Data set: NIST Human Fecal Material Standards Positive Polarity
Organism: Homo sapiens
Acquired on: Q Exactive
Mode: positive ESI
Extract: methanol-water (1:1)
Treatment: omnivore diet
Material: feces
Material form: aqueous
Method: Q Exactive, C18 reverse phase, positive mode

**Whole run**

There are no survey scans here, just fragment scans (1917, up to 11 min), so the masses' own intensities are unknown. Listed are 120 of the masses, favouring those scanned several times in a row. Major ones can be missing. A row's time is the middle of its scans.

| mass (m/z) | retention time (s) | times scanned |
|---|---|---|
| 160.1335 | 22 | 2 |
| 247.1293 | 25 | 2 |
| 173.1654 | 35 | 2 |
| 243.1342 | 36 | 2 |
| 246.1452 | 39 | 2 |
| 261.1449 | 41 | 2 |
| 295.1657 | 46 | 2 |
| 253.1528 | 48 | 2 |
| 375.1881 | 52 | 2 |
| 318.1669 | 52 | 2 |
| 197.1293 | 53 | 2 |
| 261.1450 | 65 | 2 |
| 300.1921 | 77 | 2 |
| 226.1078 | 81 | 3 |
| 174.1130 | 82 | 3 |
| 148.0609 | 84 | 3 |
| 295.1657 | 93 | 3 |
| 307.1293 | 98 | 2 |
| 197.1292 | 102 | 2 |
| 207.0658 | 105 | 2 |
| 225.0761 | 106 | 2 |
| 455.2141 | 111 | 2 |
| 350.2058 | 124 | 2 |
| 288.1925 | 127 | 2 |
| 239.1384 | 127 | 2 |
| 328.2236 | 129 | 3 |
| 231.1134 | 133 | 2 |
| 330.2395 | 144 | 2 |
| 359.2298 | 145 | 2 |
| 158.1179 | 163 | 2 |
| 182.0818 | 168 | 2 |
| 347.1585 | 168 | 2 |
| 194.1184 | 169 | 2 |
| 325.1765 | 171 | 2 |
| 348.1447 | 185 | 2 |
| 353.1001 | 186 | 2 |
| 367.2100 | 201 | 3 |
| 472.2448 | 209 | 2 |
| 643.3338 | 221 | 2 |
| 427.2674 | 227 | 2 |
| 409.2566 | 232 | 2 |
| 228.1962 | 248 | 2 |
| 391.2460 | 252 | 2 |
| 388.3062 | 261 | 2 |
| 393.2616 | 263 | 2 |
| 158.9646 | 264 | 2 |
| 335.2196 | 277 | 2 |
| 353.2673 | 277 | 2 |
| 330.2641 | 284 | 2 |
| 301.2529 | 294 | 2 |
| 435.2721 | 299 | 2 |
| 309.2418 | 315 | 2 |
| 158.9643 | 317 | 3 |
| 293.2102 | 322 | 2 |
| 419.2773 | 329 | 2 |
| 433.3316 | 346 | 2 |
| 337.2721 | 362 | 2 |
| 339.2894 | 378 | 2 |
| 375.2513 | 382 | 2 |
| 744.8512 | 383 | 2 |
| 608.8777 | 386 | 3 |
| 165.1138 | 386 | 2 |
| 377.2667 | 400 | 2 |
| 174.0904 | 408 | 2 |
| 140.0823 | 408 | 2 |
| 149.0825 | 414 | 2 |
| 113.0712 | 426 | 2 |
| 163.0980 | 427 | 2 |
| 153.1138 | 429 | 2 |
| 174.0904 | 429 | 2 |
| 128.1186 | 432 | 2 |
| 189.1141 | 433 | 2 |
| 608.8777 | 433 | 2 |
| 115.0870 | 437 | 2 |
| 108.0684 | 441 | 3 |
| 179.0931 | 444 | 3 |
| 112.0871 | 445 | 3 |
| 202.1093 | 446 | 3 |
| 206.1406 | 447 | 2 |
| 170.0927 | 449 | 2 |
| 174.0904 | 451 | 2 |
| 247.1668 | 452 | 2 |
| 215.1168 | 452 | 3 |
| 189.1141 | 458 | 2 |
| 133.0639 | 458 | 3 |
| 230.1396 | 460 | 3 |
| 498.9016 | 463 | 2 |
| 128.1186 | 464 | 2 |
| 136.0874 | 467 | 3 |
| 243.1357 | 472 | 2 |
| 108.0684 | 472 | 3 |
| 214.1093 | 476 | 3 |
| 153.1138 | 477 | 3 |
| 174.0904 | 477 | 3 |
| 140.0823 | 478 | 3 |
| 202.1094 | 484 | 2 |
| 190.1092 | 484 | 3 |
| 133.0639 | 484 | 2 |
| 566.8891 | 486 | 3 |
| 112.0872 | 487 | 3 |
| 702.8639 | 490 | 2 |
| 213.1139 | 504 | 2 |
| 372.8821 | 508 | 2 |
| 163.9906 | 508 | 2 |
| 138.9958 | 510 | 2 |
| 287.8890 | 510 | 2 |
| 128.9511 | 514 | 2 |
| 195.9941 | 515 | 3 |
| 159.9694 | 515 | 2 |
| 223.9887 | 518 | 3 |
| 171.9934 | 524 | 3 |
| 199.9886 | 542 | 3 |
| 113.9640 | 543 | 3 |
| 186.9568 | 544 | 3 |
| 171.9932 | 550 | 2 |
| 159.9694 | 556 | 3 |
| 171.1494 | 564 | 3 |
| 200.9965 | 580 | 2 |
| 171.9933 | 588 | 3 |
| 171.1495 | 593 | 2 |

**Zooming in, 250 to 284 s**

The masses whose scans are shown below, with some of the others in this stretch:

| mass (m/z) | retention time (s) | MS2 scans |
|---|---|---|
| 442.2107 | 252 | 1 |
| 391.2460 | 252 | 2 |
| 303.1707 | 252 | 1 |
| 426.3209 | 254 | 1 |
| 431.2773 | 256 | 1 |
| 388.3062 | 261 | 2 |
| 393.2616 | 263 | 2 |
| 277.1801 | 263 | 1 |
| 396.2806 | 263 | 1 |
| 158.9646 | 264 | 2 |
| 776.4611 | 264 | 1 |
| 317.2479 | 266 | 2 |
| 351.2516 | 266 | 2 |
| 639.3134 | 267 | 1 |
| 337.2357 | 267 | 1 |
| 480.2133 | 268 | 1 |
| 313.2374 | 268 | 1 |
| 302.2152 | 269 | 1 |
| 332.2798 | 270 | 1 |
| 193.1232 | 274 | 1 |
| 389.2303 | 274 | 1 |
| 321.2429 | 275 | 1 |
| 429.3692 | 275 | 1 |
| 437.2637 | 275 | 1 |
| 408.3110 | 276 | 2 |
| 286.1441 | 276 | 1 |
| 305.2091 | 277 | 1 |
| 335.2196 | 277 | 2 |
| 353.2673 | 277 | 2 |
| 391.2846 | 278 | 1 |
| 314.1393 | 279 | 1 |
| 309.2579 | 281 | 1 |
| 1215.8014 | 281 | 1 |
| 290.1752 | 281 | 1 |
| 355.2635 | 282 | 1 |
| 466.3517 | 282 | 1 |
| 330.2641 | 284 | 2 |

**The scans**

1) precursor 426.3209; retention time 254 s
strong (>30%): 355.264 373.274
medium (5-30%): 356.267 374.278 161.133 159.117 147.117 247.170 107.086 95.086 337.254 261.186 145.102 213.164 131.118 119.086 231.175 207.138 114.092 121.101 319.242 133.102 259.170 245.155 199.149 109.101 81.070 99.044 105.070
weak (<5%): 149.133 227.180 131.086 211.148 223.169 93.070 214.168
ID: Composition C24H44NO5+; not identified further. Confidence 1.00. Likely class: Steroids and steroid derivatives.
Peaks:
- 81.070 = C6H9+
- 95.086 = C7H11+
- 99.044 = C5H7O2+
- 105.070 = C8H9+
- 107.086 = C8H11+
- 109.101 = C8H13+
- 119.086 = C9H11+
- 121.101 = C9H13+
- 131.086 = C10H11+
- 133.102 = C10H13+
- 145.102 = C11H13+
- 147.117 = C11H15+
- 149.133 = C11H17+
- 159.117 = C12H15+
- 161.133 = C12H17+
- 199.149 = C15H19+
- 207.138 = C13H19O2+
- 211.148 = C16H19+
- 213.164 = C16H21+
- 223.169 = C14H23O2+
- 227.180 = C17H23+
- 231.175 = C16H23O+
- 337.254 = C24H33O+
- 355.264 = C24H35O2+
- 373.274 = C24H37O3+

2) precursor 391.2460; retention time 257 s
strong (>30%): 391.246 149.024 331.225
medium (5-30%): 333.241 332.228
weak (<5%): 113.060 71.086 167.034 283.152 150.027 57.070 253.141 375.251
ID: Ion C21H36NaO5+, likely [M+Na]+ of C21H36O5; structure open. Confidence 0.91.
Possible structures for C21H36O5 [M+Na]+ (probability):
- 1,2r-diacetoxy-4r-hydroxy-n-heptadeca-16-yne, C#CCCCCCCCCCCCC(O)CC(COC(C)=O)OC(C)=O (0.10)
- [(2R,4R)-2-acetyloxy-1-hydroxyheptadec-16-yn-4-yl] acetate, C#CCCCCCCCCCCCC(CC(CO)OC(C)=O)OC(C)=O (0.10)
- 1,4r-diacetoxy-2r-hydroxy-n-heptadec-16-yne, C#CCCCCCCCCCCCC(CC(O)COC(C)=O)OC(C)=O (0.04)
- not listed (0.76)
Peaks:
- 57.070 = C4H9+
- 71.086 = C5H11+
- 113.060 = C6H9O2+
- 149.024 = C8H5O3+
- 167.034 = C8H7O4+
- 283.152 = C13H24NaO5+
- 331.225 = C19H32NaO3+
- 333.241 = C19H34NaO3+
- 391.246 = C21H36NaO5+ precursor

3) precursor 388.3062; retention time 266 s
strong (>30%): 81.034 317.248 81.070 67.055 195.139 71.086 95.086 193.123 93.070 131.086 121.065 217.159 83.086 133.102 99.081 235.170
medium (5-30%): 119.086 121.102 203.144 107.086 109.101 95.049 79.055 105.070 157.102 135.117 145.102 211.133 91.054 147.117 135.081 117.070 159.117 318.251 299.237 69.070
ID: Ion C21H42NO5+, likely [M+NH4]+ of C21H38O5; structure open. Confidence 0.96. Likely class: Fatty Acyls.
Peaks:
- 67.055 = C5H7+
- 69.070 = C5H9+
- 71.086 = C5H11+
- 79.055 = C6H7+
- 81.034 = C5H5O+
- 81.070 = C6H9+
- 83.086 = C6H11+
- 91.054 = C7H7+
- 93.070 = C7H9+
- 95.049 = C6H7O+
- 95.086 = C7H11+
- 99.081 = C6H11O+
- 105.070 = C8H9+
- 107.086 = C8H11+
- 109.101 = C8H13+
- 117.070 = C9H9+
- 119.086 = C9H11+
- 121.065 = C8H9O+
- 121.102 = C9H13+
- 131.086 = C10H11+
- 133.102 = C10H13+
- 135.081 = C9H11O+
- 135.117 = C10H15+
- 145.102 = C11H13+
- 147.117 = C11H15+
- 157.102 = C12H13+
- 159.117 = C12H15+
- 193.123 = C12H17O2+
- 195.139 = C12H19O2+
- 203.144 = C14H19O+
- 211.133 = C12H19O3+
- 299.237 = C21H31O+
- 317.248 = C21H33O2+

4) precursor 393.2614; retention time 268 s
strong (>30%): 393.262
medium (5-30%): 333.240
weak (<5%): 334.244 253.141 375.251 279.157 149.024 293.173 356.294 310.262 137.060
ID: Appears at about the same time as scan 3, and together they fit one molecule, C21H38O5, as [M+NH4]+ there and [M+Na]+ here. So this ion is probably C21H38NaO5+.
Peaks:
- 137.060 = C8H9O2+
- 253.141 = C12H22NaO4+
- 279.157 = C14H24NaO4+
- 293.173 = C15H26NaO4+
- 333.240 = C19H34NaO3+
- 375.251 = C21H36NaO4+
- 393.262 = C21H38NaO5+ precursor

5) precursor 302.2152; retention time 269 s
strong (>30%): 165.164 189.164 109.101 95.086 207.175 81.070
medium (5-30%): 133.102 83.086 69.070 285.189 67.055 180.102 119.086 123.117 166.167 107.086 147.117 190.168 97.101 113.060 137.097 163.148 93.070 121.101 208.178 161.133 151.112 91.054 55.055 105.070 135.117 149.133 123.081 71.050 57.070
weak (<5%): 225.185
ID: Tentative composition C16H32NO2S+. Confidence 0.81.
Peaks:
- 55.055 = C4H7+
- 57.070 = C4H9+
- 67.055 = C5H7+
- 69.070 = C5H9+
- 71.050 = C4H7O+
- 81.070 = C6H9+
- 83.086 = C6H11+
- 91.054 = C7H7+
- 93.070 = C7H9+
- 95.086 = C7H11+
- 97.101 = C7H13+
- 105.070 = C8H9+
- 107.086 = C8H11+
- 109.101 = C8H13+
- 113.060 = C6H9O2+
- 119.086 = C9H11+
- 121.101 = C9H13+
- 123.081 = C8H11O+
- 123.117 = C9H15+
- 133.102 = C10H13+
- 135.117 = C10H15+
- 137.097 = C9H13O+
- 147.117 = C11H15+
- 149.133 = C11H17+
- 151.112 = C10H15O+
- 161.133 = C12H17+
- 163.148 = C12H19+
- 165.164 = C12H21+
- 189.164 = C14H21+
- 207.175 = C14H23O+
- 225.185 = C14H25O2+
- 285.189 = C16H29O2S+

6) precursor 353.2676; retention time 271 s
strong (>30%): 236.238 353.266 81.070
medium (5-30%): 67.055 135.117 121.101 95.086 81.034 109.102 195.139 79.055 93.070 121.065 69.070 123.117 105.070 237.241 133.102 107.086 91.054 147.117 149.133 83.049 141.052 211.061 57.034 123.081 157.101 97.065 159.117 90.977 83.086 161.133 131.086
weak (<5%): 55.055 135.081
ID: Small ions: 161.133 C12H17+, 149.133 C11H17+, 147.117 C11H15+, 135.117 C10H15+, 133.102 C10H13+, 131.086 C10H11+, 123.117 C9H15+, 123.081 C8H11O+, 121.101 C9H13+, 121.065 C8H9O+, 109.102 C8H13+, 107.086 C8H11+, 105.070 C8H9+, 97.065 C6H9O+, 95.086 C7H11+, 93.070 C7H9+, 91.054 C7H7+, 83.086 C6H11+, 83.049 C5H7O+, 81.070 C6H9+, 81.034 C5H5O+, 79.055 C6H7+, 69.070 C5H9+, 67.055 C5H7+, 57.034 C3H5O+. Formula: undetermined. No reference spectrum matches.

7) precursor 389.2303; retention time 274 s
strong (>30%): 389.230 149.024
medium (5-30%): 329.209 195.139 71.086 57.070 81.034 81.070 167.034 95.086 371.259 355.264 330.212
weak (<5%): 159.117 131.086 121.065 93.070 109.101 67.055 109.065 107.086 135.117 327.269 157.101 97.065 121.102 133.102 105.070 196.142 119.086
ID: Ion C21H34NaO5+, likely [M+Na]+ of C21H34O5; structure open. Confidence 0.98.
Peaks:
- 57.070 = C4H9+
- 67.055 = C5H7+
- 71.086 = C5H11+
- 81.034 = C5H5O+
- 81.070 = C6H9+
- 93.070 = C7H9+
- 95.086 = C7H11+
- 107.086 = C8H11+
- 109.065 = C7H9O+
- 109.101 = C8H13+
- 121.065 = C8H9O+
- 131.086 = C10H11+
- 135.117 = C10H15+
- 149.024 = C8H5O3+
- 159.117 = C12H15+
- 167.034 = C8H7O4+
- 195.139 = C12H19O2+
- 329.209 = C19H30NaO3+
- 389.230 = C21H34NaO5+ precursor

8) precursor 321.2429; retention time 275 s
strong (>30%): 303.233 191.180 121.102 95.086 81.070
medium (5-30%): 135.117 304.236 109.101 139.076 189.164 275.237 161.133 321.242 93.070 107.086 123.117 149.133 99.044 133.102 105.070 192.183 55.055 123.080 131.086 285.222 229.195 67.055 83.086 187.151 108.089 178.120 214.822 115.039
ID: Ion C20H33O3+, likely [M+H]+ of C20H32O3; structure open. Confidence 0.82.
Peaks:
- 55.055 = C4H7+
- 67.055 = C5H7+
- 81.070 = C6H9+
- 83.086 = C6H11+
- 93.070 = C7H9+
- 95.086 = C7H11+
- 99.044 = C5H7O2+
- 105.070 = C8H9+
- 107.086 = C8H11+
- 109.101 = C8H13+
- 115.039 = C5H7O3+
- 121.102 = C9H13+
- 123.080 = C8H11O+
- 123.117 = C9H15+
- 131.086 = C10H11+
- 133.102 = C10H13+
- 135.117 = C10H15+
- 139.076 = C8H11O2+
- 149.133 = C11H17+
- 161.133 = C12H17+
- 189.164 = C14H21+
- 191.180 = C14H23+
- 229.195 = C17H25+
- 275.237 = C19H31O+
- 285.222 = C20H29O+
- 303.233 = C20H31O2+
- 321.242 = C20H33O3+ precursor

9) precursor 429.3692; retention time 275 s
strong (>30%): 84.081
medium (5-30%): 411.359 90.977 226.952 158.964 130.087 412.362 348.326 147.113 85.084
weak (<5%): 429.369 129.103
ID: Ion C24H49N2O4+, likely [M+H]+ of C24H48N2O4; structure open. Confidence 0.99. Likely class: Carboxylic acids and derivatives.
Possible structures for C24H48N2O4 [M+H]+ (probability):
- 6-amino-2-(12-hydroxyoctadecanoylamino)hexanoic acid, CCCCCCC(O)CCCCCCCCCCC(=O)NC(CCCCN)C(=O)O (0.45)
- CCCCCCCCCCCCCCCC(O)CC(=O)NC(CCCCN)C(=O)O (in silico) (0.06)
- not listed (0.49)
Peaks:
- 84.081 = C5H10N+
- 129.103 = C6H13N2O+
- 130.087 = C6H12NO2+
- 147.113 = C6H15N2O2+
- 348.326 = C23H42NO+
- 411.359 = C24H47N2O3+
- 429.369 = C24H49N2O4+ precursor

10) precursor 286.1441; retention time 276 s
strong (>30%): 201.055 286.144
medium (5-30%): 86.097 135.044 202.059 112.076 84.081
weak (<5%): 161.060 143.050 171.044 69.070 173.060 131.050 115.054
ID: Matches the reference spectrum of Piperine. Formula C17H19NO3, ion [M+H]+, structure N1(C(=O)C=CC=Cc2ccc3c(c2)OCO3)CCCCC1.
Peaks:
- 69.070 = C5H9+
- 84.081 = C5H10N+ tetrahydropyridinium (piperidine type)
- 86.097 = C5H12N+ (*N1CCCCC1)
- 112.076 = C6H10NO+ (*C(=O)N1CCCCC1)
- 115.054 = C9H7+
- 135.044 = C8H7O2+
- 143.050 = C10H7O+
- 171.044 = C11H7O2+
- 173.060 = C11H9O2+ (*C=CC=Cc1ccc2c(c1)OCO2)
- 201.055 = C12H9O3+ (*C(=O)C=CC=Cc1ccc2c(c1)OCO2)
- 286.144 = C17H20NO3+ precursor

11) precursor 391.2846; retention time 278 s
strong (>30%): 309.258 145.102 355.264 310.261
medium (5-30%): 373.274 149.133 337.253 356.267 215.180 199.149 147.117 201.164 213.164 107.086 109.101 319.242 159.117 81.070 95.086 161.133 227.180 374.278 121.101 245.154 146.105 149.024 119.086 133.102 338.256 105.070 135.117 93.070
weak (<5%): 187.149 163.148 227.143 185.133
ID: 12-Ketolithocholic acid, C24H38O4, [M+H]+, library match (level 2). SMILES CC(CCC(=O)O)C1CCC2C3CCC4CC(O)CCC4(C)C3CC(=O)C12C.
Peaks:
- 81.070 = C6H9+
- 93.070 = C7H9+
- 95.086 = C7H11+
- 105.070 = C8H9+
- 107.086 = C8H11+
- 109.101 = C8H13+
- 119.086 = C9H11+
- 121.101 = C9H13+
- 133.102 = C10H13+
- 135.117 = C10H15+
- 145.102 = C11H13+
- 147.117 = C11H15+
- 149.133 = C11H17+
- 159.117 = C12H15+
- 161.133 = C12H17+
- 163.148 = C12H19+
- 185.133 = C14H17+
- 187.149 = C14H19+
- 199.149 = C15H19+
- 201.164 = C15H21+
- 213.164 = C16H21+
- 215.180 = C16H23+
- 227.180 = C17H23+
- 245.154 = C16H21O2+
- 309.258 = C23H33+
- 319.242 = C24H31+
- 337.253 = C24H33O+
- 355.264 = C24H35O2+
- 373.274 = C24H37O3+

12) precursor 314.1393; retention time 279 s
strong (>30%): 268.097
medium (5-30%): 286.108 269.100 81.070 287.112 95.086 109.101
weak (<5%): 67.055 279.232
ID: Coumarin 314, CCOC(=O)c1cc2cc3c4c(c2oc1=O)CCCN4CCC3 or a close isomer (C18H19NO4, [M+H]+). Confidence 0.90. Likely class: Coumarins and derivatives.
Possible structures for C18H19NO4 [M+H]+ (probability):
- Coumarin 314, CCOC(=O)c1cc2cc3c4c(c2oc1=O)CCCN4CCC3 (0.46)
- not listed (0.54)
Peaks:
- 81.070 = C6H9+
- 95.086 = C7H11+
- 109.101 = C8H13+
- 268.097 = C16H14NO3+
- 286.108 = C16H16NO4+

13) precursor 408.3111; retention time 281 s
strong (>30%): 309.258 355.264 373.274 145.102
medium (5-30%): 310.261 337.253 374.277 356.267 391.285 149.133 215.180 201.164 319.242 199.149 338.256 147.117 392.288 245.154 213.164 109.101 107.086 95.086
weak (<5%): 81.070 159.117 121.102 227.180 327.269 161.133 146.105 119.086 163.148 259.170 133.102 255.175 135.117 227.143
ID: C24H38O4, [M+NH4]+: 12-Ketolithocholic acid or an isomer (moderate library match). CC(CCC(=O)O)C1CCC2C3CCC4CC(O)CCC4(C)C3CC(=O)C12C.
Peaks:
- 81.070 = C6H9+
- 95.086 = C7H11+
- 107.086 = C8H11+
- 109.101 = C8H13+
- 119.086 = C9H11+
- 121.102 = C9H13+
- 133.102 = C10H13+
- 135.117 = C10H15+
- 145.102 = C11H13+
- 147.117 = C11H15+
- 149.133 = C11H17+
- 159.117 = C12H15+
- 161.133 = C12H17+
- 163.148 = C12H19+
- 199.149 = C15H19+
- 201.164 = C15H21+
- 213.164 = C16H21+
- 215.180 = C16H23+
- 309.258 = C23H33+
- 337.253 = C24H33O+
- 355.264 = C24H35O2+
- 373.274 = C24H37O3+
- 391.285 = C24H39O4+

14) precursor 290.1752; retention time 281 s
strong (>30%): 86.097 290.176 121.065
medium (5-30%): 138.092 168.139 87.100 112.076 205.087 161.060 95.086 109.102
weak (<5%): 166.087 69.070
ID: Formula C17H23NO3, ion [M+H]+. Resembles Tetrahydropiperine (O=C(CCCCc1ccc2c(c1)OCO2)N1CCCCC1) but not peak for peak; possibly an isomer. (Benzodioxoles).
Peaks:
- 69.070 = C5H9+
- 86.097 = C5H12N+
- 112.076 = C6H10NO+
- 161.060 = C10H9O2+
- 168.139 = C10H18NO+
- 205.087 = C12H13O3+
- 290.176 = C17H24NO3+ precursor

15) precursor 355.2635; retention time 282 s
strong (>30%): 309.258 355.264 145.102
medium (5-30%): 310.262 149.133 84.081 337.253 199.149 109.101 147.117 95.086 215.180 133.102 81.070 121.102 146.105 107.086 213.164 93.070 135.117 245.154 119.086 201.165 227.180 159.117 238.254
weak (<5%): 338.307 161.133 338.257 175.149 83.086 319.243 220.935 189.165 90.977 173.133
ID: The ion is best explained as C24H35O2+.
Peaks:
- 81.070 = C6H9+
- 83.086 = C6H11+
- 93.070 = C7H9+
- 95.086 = C7H11+
- 107.086 = C8H11+
- 109.101 = C8H13+
- 119.086 = C9H11+
- 121.102 = C9H13+
- 133.102 = C10H13+
- 135.117 = C10H15+
- 145.102 = C11H13+
- 147.117 = C11H15+
- 149.133 = C11H17+
- 159.117 = C12H15+
- 161.133 = C12H17+
- 175.149 = C13H19+
- 199.149 = C15H19+
- 201.165 = C15H21+
- 213.164 = C16H21+
- 215.180 = C16H23+
- 227.180 = C17H23+
- 245.154 = C16H21O2+
- 309.258 = C23H33+
- 319.243 = C24H31+
- 337.253 = C24H33O+
- 355.264 = C24H35O2+ precursor

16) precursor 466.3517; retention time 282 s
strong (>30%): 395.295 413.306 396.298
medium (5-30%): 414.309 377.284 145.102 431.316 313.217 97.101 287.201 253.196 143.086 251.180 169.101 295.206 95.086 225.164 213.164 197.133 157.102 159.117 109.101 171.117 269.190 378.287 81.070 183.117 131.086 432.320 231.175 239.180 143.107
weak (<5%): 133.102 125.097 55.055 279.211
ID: Ion C27H48NO5+, likely [M+NH4]+ of C27H44O5; structure open. Confidence 0.98. Likely class: Steroids and steroid derivatives.
Peaks:
- 55.055 = C4H7+
- 81.070 = C6H9+
- 95.086 = C7H11+
- 97.101 = C7H13+
- 109.101 = C8H13+
- 125.097 = C8H13O+
- 131.086 = C10H11+
- 133.102 = C10H13+
- 143.086 = C11H11+
- 143.107 = C8H15O2+
- 145.102 = C11H13+
- 157.102 = C12H13+
- 159.117 = C12H15+
- 169.101 = C13H13+
- 171.117 = C13H15+
- 183.117 = C14H15+
- 197.133 = C15H17+
- 213.164 = C16H21+
- 225.164 = C17H21+
- 231.175 = C16H23O+
- 239.180 = C18H23+
- 251.180 = C19H23+
- 253.196 = C19H25+
- 377.284 = C27H37O+
- 395.295 = C27H39O2+
- 413.306 = C27H41O3+
- 431.316 = C27H43O4+

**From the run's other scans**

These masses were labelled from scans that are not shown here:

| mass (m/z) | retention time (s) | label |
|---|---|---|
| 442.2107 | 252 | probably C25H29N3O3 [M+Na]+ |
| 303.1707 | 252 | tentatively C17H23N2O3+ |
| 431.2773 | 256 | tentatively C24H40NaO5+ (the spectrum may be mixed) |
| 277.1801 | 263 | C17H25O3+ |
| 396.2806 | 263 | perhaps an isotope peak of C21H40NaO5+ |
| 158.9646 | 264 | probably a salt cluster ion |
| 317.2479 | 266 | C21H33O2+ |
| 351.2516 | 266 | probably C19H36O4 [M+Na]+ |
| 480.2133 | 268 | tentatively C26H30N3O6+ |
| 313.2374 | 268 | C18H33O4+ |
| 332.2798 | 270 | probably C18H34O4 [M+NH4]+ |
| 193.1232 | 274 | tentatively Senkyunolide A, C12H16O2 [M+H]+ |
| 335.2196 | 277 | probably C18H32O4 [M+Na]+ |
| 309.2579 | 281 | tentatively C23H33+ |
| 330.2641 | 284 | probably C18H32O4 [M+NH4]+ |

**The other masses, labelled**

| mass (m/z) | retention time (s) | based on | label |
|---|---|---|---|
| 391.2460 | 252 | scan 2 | probably C21H36O5 [M+Na]+ |
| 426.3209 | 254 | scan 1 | C24H44NO5+ |
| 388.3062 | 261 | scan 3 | probably C21H38O5 [M+NH4]+ |
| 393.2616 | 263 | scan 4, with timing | probably [M+Na]+ of the molecule that gives 388.3062 (C21H38O5) |
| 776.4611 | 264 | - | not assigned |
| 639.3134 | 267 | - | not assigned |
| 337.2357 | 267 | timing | probably [M+Na]+ of the molecule that gives 332.2798 (C18H34O4) |
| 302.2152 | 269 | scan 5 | tentatively C16H32NO2S+ |
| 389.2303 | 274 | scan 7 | probably C21H34O5 [M+Na]+ |
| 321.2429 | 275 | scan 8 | probably C20H32O3 [M+H]+ |
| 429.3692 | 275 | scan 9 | probably C24H48N2O4 [M+H]+ |
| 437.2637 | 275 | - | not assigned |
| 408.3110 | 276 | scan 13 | tentatively 12-Ketolithocholic acid or an isomer, C24H38O4 [M+NH4]+ |
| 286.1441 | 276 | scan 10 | putatively Piperine, C17H19NO3 [M+H]+ |
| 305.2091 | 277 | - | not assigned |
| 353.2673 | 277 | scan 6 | not assigned |
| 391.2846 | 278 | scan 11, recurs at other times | putatively 12-Ketolithocholic acid, C24H38O4 [M+H]+ (perhaps background, or a peak's tail) |
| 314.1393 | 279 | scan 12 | Coumarin 314 or an isomer, C18H19NO4 [M+H]+, usually a lab contaminant |
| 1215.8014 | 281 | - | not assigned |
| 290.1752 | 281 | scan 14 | tentatively Tetrahydropiperine or an isomer, C17H23NO3 [M+H]+ |
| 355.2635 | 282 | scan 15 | C24H35O2+ |
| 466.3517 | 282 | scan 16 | probably C27H44O5 [M+NH4]+ |

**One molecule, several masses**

- At 261 s, 2 masses probably come from one molecule, C21H38O5: 388.3062 [M+NH4]+ and 393.2616 [M+Na]+.
- At 270 s, 2 masses probably come from one molecule, C18H34O4: 332.2798 [M+NH4]+ and 337.2357 [M+Na]+.